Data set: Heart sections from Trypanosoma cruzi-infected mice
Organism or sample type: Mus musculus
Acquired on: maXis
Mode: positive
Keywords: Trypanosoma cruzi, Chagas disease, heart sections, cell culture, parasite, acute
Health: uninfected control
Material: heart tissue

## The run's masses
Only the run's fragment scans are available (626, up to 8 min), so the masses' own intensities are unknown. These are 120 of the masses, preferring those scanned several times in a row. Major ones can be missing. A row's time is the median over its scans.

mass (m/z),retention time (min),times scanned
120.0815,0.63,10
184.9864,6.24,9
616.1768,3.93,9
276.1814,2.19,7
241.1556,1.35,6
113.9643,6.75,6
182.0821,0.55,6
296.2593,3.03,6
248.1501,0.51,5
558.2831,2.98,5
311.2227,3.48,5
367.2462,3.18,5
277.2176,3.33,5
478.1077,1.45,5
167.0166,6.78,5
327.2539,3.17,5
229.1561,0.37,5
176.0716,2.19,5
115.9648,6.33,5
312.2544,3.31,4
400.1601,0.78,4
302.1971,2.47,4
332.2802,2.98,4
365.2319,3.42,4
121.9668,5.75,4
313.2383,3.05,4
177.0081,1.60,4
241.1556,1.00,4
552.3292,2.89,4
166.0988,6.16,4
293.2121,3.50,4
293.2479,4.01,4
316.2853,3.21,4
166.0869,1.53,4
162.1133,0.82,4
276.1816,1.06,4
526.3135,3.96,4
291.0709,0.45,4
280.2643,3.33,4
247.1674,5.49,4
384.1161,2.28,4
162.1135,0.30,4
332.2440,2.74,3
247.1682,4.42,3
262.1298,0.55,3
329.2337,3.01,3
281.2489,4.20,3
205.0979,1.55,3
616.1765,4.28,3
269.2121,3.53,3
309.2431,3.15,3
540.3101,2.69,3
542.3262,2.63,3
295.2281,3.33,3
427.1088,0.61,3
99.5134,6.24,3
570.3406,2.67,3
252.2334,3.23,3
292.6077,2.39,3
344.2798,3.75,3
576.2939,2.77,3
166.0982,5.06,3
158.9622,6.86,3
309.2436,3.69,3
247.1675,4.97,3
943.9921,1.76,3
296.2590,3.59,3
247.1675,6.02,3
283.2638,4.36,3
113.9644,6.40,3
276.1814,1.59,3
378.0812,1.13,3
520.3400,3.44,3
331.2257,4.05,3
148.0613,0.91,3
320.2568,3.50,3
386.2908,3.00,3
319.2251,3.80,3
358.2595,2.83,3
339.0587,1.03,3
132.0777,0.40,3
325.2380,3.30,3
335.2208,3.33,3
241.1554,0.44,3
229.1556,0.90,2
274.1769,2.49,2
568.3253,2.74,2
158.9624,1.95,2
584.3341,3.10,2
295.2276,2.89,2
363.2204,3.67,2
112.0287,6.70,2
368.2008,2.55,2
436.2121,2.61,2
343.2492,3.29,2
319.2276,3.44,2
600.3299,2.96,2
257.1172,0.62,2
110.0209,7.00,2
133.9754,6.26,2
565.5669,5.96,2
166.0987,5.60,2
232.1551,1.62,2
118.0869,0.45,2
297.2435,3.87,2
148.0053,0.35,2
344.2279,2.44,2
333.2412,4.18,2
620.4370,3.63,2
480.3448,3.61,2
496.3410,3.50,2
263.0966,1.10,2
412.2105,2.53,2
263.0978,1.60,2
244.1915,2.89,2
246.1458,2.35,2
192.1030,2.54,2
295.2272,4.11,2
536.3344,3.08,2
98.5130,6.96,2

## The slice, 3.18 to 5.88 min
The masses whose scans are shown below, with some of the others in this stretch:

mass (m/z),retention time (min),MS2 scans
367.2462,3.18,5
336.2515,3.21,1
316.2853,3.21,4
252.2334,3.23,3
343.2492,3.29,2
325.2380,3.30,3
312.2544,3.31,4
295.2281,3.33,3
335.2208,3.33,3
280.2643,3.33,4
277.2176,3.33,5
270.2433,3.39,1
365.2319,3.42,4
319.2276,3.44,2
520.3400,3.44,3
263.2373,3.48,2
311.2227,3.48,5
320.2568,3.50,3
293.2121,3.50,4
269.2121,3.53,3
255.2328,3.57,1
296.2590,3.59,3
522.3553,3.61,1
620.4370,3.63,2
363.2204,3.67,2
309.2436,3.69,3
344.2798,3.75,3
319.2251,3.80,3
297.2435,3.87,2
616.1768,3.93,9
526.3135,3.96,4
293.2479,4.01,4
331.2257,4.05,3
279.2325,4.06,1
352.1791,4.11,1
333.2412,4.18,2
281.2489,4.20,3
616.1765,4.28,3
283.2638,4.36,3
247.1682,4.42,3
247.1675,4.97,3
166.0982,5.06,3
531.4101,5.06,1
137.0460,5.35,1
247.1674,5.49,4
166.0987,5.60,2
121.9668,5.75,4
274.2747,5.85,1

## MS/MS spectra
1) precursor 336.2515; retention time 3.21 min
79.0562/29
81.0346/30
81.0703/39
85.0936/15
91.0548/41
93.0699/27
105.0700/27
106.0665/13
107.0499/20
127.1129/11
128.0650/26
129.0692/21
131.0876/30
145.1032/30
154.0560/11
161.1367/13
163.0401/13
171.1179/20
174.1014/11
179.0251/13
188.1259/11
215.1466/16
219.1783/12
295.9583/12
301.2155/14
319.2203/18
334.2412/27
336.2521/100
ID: Ion formula probably C20H34NO3+.
Annotated peaks: 79.0562 = C6H7+ | 81.0346 = C5H5O+ | 81.0703 = C6H9+ | 91.0548 = C7H7+ | 93.0699 = C7H9+ | 105.0700 = C8H9+ | 106.0665 = C7H8N+ | 107.0499 = C7H7O+ | 127.1129 = C8H15O+ | 129.0692 = C10H9+ | 131.0876 = C10H11+ | 145.1032 = C11H13+ | 163.0401 = C9H7O3+ | 171.1179 = C13H15+ | 301.2155 = C20H29O2+ (loss of H2O + NH3) | 336.2521 = precursor

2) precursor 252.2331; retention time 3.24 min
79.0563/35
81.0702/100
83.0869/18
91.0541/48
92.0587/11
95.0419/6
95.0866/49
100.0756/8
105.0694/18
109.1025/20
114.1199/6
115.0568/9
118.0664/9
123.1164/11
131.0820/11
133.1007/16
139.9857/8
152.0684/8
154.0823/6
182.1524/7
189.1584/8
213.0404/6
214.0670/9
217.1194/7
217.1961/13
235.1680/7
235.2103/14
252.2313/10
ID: Ion formula probably C16H30NO+.
Annotated peaks: 79.0563 = C6H7+ | 81.0702 = C6H9+ | 83.0869 = C6H11+ | 91.0541 = C7H7+ | 95.0866 = C7H11+ | 100.0756 = C5H10NO+ | 105.0694 = C8H9+ | 109.1025 = C8H13+ | 123.1164 = C9H15+ | 133.1007 = C10H13+ | 217.1961 = C16H25+ (loss of H2O + NH3) | 252.2313 = precursor

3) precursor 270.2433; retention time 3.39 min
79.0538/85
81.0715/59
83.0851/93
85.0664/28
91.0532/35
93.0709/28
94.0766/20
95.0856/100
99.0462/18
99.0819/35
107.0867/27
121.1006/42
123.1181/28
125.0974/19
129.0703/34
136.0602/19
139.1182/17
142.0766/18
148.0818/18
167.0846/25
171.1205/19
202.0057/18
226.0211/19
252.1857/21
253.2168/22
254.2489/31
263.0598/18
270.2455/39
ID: The ion is C16H32NO2+.
Annotated peaks: 79.0538 = C6H7+ | 81.0715 = C6H9+ | 83.0851 = C6H11+ | 85.0664 = C5H9O+ | 91.0532 = C7H7+ | 93.0709 = C7H9+ | 95.0856 = C7H11+ | 99.0462 = C5H7O2+ | 99.0819 = C6H11O+ | 107.0867 = C8H11+ | 121.1006 = C9H13+ | 123.1181 = C9H15+ | 125.0974 = C8H13O+ | 253.2168 = C16H29O2+ (loss of NH3) | 270.2455 = precursor

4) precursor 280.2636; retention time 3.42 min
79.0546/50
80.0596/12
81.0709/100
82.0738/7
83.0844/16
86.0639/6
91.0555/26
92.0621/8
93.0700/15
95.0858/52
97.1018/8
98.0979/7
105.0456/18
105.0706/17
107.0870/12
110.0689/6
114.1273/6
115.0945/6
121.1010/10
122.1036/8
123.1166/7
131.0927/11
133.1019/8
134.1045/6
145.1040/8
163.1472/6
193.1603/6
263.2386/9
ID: The ion is C18H34NO+.
Annotated peaks: 79.0546 = C6H7+ | 81.0709 = C6H9+ | 83.0844 = C6H11+ | 91.0555 = C7H7+ | 93.0700 = C7H9+ | 95.0858 = C7H11+ | 97.1018 = C7H13+ | 98.0979 = C6H12N+ | 105.0706 = C8H9+ | 107.0870 = C8H11+ | 114.1273 = C7H16N+ | 121.1010 = C9H13+ | 123.1166 = C9H15+ | 133.1019 = C10H13+ | 193.1603 = C13H21O+ (loss of C5H13N) | 263.2386 = C18H31O+ (loss of NH3)

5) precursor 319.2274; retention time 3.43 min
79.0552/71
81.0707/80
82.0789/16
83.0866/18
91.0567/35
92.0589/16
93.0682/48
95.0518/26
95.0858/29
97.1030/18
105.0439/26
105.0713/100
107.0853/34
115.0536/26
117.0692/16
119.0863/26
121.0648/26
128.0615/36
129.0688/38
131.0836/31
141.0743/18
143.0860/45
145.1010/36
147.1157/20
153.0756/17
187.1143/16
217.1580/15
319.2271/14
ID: The ion is C20H31O3+.
Annotated peaks: 79.0552 = C6H7+ | 81.0707 = C6H9+ | 83.0866 = C6H11+ | 95.0858 = C7H11+ | 97.1030 = C7H13+ | 105.0713 = C8H9+ | 107.0853 = C8H11+ | 115.0536 = C9H7+ | 117.0692 = C9H9+ | 119.0863 = C9H11+ | 121.0648 = C8H9O+ | 143.0860 = C11H11+ | 145.1010 = C11H13+ | 187.1143 = C13H15O+ | 217.1580 = C15H21O+ | 319.2271 = precursor

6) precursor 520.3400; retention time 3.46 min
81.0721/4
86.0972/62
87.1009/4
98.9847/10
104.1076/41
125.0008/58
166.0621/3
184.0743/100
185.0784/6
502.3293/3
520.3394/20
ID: Lipid: LPC 18:2 (C26H50NO7P, [M+H]+).
Annotated peaks: 86.0972 = C5H12N+ | 98.9847 = H4O4P+ | 104.1076 = C5H14NO+ | 125.0008 = C2H6O4P+ | 184.0743 = C5H15NO4P+ | 520.3394 = precursor

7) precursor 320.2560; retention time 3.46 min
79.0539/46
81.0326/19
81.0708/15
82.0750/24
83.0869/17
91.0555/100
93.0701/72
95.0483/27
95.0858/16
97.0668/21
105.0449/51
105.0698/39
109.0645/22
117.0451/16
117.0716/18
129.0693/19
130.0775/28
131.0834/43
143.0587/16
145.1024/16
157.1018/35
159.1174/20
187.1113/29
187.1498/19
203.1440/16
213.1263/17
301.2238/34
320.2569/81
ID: Ion formula probably C20H34NO2+.
Annotated peaks: 79.0539 = C6H7+ | 81.0326 = C5H5O+ | 81.0708 = C6H9+ | 83.0869 = C6H11+ | 91.0555 = C7H7+ | 93.0701 = C7H9+ | 95.0483 = C6H7O+ | 95.0858 = C7H11+ | 97.0668 = C6H9O+ | 105.0698 = C8H9+ | 109.0645 = C7H9O+ | 117.0716 = C9H9+ | 129.0693 = C10H9+ | 145.1024 = C11H13+ | 157.1018 = C12H13+ | 159.1174 = C12H15+ | 187.1498 = C14H19+ | 203.1440 = C14H19O+ | 320.2569 = precursor

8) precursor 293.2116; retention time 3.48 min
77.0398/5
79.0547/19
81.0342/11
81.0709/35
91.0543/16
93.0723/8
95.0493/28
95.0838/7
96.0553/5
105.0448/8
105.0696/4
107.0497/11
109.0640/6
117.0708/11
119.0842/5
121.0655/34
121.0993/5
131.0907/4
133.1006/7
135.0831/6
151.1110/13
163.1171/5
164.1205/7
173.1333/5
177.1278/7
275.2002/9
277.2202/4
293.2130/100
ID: The ion is C18H29O3+.
Annotated peaks: 77.0398 = C6H5+ | 79.0547 = C6H7+ | 81.0342 = C5H5O+ | 81.0709 = C6H9+ | 91.0543 = C7H7+ | 95.0493 = C6H7O+ | 105.0696 = C8H9+ | 107.0497 = C7H7O+ | 109.0640 = C7H9O+ | 117.0708 = C9H9+ | 121.0655 = C8H9O+ | 133.1006 = C10H13+ | 151.1110 = C10H15O+ | 173.1333 = C13H17+ | 177.1278 = C12H17O+ | 275.2002 = C18H27O2+ (loss of H2O) | 293.2130 = precursor

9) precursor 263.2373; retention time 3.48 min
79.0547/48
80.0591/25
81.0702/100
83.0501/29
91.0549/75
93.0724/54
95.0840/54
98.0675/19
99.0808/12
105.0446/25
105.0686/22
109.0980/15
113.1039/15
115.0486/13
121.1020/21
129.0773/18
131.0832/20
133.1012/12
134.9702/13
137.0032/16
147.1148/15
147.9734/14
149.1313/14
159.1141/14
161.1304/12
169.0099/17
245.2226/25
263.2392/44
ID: Ion formula probably C18H31O+. Much of the strong signal is not assigned to this ion.

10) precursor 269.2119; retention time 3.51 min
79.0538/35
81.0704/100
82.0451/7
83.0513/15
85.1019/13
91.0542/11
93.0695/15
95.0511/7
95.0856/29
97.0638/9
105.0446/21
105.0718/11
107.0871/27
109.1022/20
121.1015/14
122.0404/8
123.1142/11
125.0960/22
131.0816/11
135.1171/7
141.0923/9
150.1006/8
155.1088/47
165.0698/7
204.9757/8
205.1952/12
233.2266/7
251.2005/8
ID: The ion is C16H29O3+.
Annotated peaks: 79.0538 = C6H7+ | 81.0704 = C6H9+ | 83.0513 = C5H7O+ | 85.1019 = C6H13+ | 91.0542 = C7H7+ | 93.0695 = C7H9+ | 95.0511 = C6H7O+ | 95.0856 = C7H11+ | 97.0638 = C6H9O+ | 105.0718 = C8H9+ | 107.0871 = C8H11+ | 109.1022 = C8H13+ | 121.1015 = C9H13+ | 125.0960 = C8H13O+ | 135.1171 = C10H15+ | 141.0923 = C8H13O2+ | 155.1088 = C9H15O2+ | 205.1952 = C15H25+ (loss of CH2O2 + H2O) | 251.2005 = C16H27O2+ (loss of H2O)

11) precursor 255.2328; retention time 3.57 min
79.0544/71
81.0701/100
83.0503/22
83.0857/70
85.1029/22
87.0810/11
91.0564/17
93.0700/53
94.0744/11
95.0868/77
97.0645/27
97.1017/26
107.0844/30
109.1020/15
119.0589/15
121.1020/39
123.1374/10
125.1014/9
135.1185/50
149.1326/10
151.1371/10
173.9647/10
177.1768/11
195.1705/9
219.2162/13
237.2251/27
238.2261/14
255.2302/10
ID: The ion is C16H31O2+.
Annotated peaks: 79.0544 = C6H7+ | 81.0701 = C6H9+ | 83.0503 = C5H7O+ | 83.0857 = C6H11+ | 85.1029 = C6H13+ | 87.0810 = C5H11O+ | 91.0564 = C7H7+ | 93.0700 = C7H9+ | 95.0868 = C7H11+ | 97.0645 = C6H9O+ | 97.1017 = C7H13+ | 109.1020 = C8H13+ | 121.1020 = C9H13+ | 135.1185 = C10H15+

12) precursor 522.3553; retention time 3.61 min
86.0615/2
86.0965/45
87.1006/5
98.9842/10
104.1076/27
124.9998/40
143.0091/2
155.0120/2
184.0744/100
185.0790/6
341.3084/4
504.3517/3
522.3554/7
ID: LPC 18:1, C26H52NO7P, [M+H]+; lysophosphatidylcholine by its class-specific fragments. The chain is known only by its carbons and double bonds.
Annotated peaks: 86.0965 = C5H12N+ | 98.9842 = H4O4P+ | 104.1076 = C5H14NO+ | 124.9998 = C2H6O4P+ | 184.0744 = C5H15NO4P+ | 341.3084 = C21H41O3+ | 522.3554 = precursor

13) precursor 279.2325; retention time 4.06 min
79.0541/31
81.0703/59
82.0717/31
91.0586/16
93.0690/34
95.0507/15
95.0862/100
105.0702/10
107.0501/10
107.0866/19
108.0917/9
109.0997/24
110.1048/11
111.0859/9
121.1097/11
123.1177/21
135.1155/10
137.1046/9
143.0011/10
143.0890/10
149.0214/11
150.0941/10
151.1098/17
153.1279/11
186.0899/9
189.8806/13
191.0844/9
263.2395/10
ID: Probably FA 18:3, C18H30O2, as [M+H]+.
Annotated peaks: 79.0541 = C6H7+ | 81.0703 = C6H9+ | 93.0690 = C7H9+ | 95.0507 = C6H7O+ | 95.0862 = C7H11+ | 105.0702 = C8H9+ | 107.0501 = C7H7O+ | 107.0866 = C8H11+ | 123.1177 = C9H15+ | 153.1279 = C10H17O+

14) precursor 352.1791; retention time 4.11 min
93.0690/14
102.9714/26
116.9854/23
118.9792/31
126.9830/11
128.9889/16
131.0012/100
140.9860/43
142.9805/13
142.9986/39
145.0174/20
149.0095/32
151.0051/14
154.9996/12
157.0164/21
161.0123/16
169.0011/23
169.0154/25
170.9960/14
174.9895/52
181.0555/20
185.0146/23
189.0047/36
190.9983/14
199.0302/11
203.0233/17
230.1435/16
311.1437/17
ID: Small ions: 142.9986 C5H3O5+. No confident formula. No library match.

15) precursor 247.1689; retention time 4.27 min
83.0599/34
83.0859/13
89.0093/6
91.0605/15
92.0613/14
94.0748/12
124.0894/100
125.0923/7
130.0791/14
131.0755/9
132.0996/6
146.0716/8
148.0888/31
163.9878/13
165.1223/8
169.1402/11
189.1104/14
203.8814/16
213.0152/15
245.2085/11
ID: Ion formula probably C16H23O2+.
Annotated peaks: 83.0859 = C6H11+

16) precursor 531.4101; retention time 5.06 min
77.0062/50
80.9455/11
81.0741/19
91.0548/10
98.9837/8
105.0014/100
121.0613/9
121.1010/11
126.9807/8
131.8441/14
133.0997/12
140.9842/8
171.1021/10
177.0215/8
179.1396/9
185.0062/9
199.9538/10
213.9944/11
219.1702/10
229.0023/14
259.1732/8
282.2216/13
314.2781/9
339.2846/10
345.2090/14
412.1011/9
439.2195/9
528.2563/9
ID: [M+H]+ of C30H58O5S; probably Didodecyl 3,3'-sulphinylbispropionate, CCCCCCCCCCCCOC(=O)CC[S+]([O-])CCC(=O)OCCCCCCCCCCCC or a near isomer.
Annotated peaks: 77.0062 = C2H5OS+ | 91.0548 = C7H7+ | 105.0014 = C3H5O2S+ | 121.1010 = C9H13+ | 171.1021 = C9H15O3+ | 177.0215 = C6H9O4S+ | 345.2090 = C18H33O4S+

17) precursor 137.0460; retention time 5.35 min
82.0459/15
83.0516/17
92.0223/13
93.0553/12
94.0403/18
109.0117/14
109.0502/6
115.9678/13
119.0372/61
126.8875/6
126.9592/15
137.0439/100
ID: Precursor loses H2O to 119.0372, HNCO to 94.0403. Ranked ion formulas (unconfirmed): C5H5N4O+ 0.86. The first would be C5H4N4O as [M+H]+. If C5H5N4O+: assigned ions: 119.0372 C5H3N4+, 109.0502 C4H5N4+, 94.0403 C4H4N3+. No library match.

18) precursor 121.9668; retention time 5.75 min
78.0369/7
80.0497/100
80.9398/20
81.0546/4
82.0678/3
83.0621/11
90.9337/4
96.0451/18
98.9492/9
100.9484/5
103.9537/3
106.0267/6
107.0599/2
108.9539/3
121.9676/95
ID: Likely inorganic or metal-containing ion. A better scan would help confirm this.

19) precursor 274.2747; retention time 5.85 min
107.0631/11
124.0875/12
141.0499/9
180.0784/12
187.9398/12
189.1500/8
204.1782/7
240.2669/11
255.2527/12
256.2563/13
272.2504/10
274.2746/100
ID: Ion formula probably C16H36NO2+. A better scan would help confirm this.

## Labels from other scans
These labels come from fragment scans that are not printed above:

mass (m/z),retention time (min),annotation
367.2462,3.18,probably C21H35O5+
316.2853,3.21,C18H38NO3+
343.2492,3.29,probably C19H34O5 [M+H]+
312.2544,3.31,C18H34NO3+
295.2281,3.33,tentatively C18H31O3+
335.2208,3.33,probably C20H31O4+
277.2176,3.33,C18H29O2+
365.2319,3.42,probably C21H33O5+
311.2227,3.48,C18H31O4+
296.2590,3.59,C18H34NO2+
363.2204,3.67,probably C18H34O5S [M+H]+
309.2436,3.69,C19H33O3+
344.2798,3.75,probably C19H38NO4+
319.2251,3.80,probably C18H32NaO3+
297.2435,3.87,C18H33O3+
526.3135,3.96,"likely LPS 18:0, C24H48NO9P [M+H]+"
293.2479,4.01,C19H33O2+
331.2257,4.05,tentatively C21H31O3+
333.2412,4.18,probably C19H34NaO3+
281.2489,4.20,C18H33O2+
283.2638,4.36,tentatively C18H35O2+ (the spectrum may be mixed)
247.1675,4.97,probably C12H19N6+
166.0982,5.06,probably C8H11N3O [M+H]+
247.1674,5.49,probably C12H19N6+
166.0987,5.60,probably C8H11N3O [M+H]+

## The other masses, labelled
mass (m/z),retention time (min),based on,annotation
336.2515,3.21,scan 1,tentatively C20H34NO3+
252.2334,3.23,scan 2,tentatively C16H30NO+
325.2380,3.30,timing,probably [M+H-H2O]+ of the molecule that gives 343.2492 (C19H34O5)
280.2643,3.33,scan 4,C18H34NO+
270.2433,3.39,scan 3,C16H32NO2+
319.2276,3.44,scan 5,C20H31O3+
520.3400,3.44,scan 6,"LPC 18:2, C26H50NO7P [M+H]+"
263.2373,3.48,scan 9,tentatively C18H31O+ (the spectrum may be mixed)
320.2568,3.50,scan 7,tentatively C20H34NO2+
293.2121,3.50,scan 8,C18H29O3+
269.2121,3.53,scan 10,C16H29O3+
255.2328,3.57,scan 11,C16H31O2+
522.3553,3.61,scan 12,"LPC 18:1, C26H52NO7P [M+H]+"
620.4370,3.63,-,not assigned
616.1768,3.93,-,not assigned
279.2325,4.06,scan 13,"likely FA 18:3, C18H30O2 [M+H]+"
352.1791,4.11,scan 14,not assigned
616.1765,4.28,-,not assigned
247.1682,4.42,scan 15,tentatively C16H23O2+
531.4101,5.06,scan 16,"likely Didodecyl 3,3'-sulphinylbispropionate or an isomer, C30H58O5S [M+H]+, usually a lab contaminant"
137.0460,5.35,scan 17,not assigned
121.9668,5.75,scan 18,probably an inorganic or metal-containing ion
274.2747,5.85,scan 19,tentatively C16H36NO2+

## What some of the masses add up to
- At 3.29 min, 2 masses probably come from one molecule, C19H34O5: 343.2492 [M+H]+ and 325.2380 [M+H-H2O]+.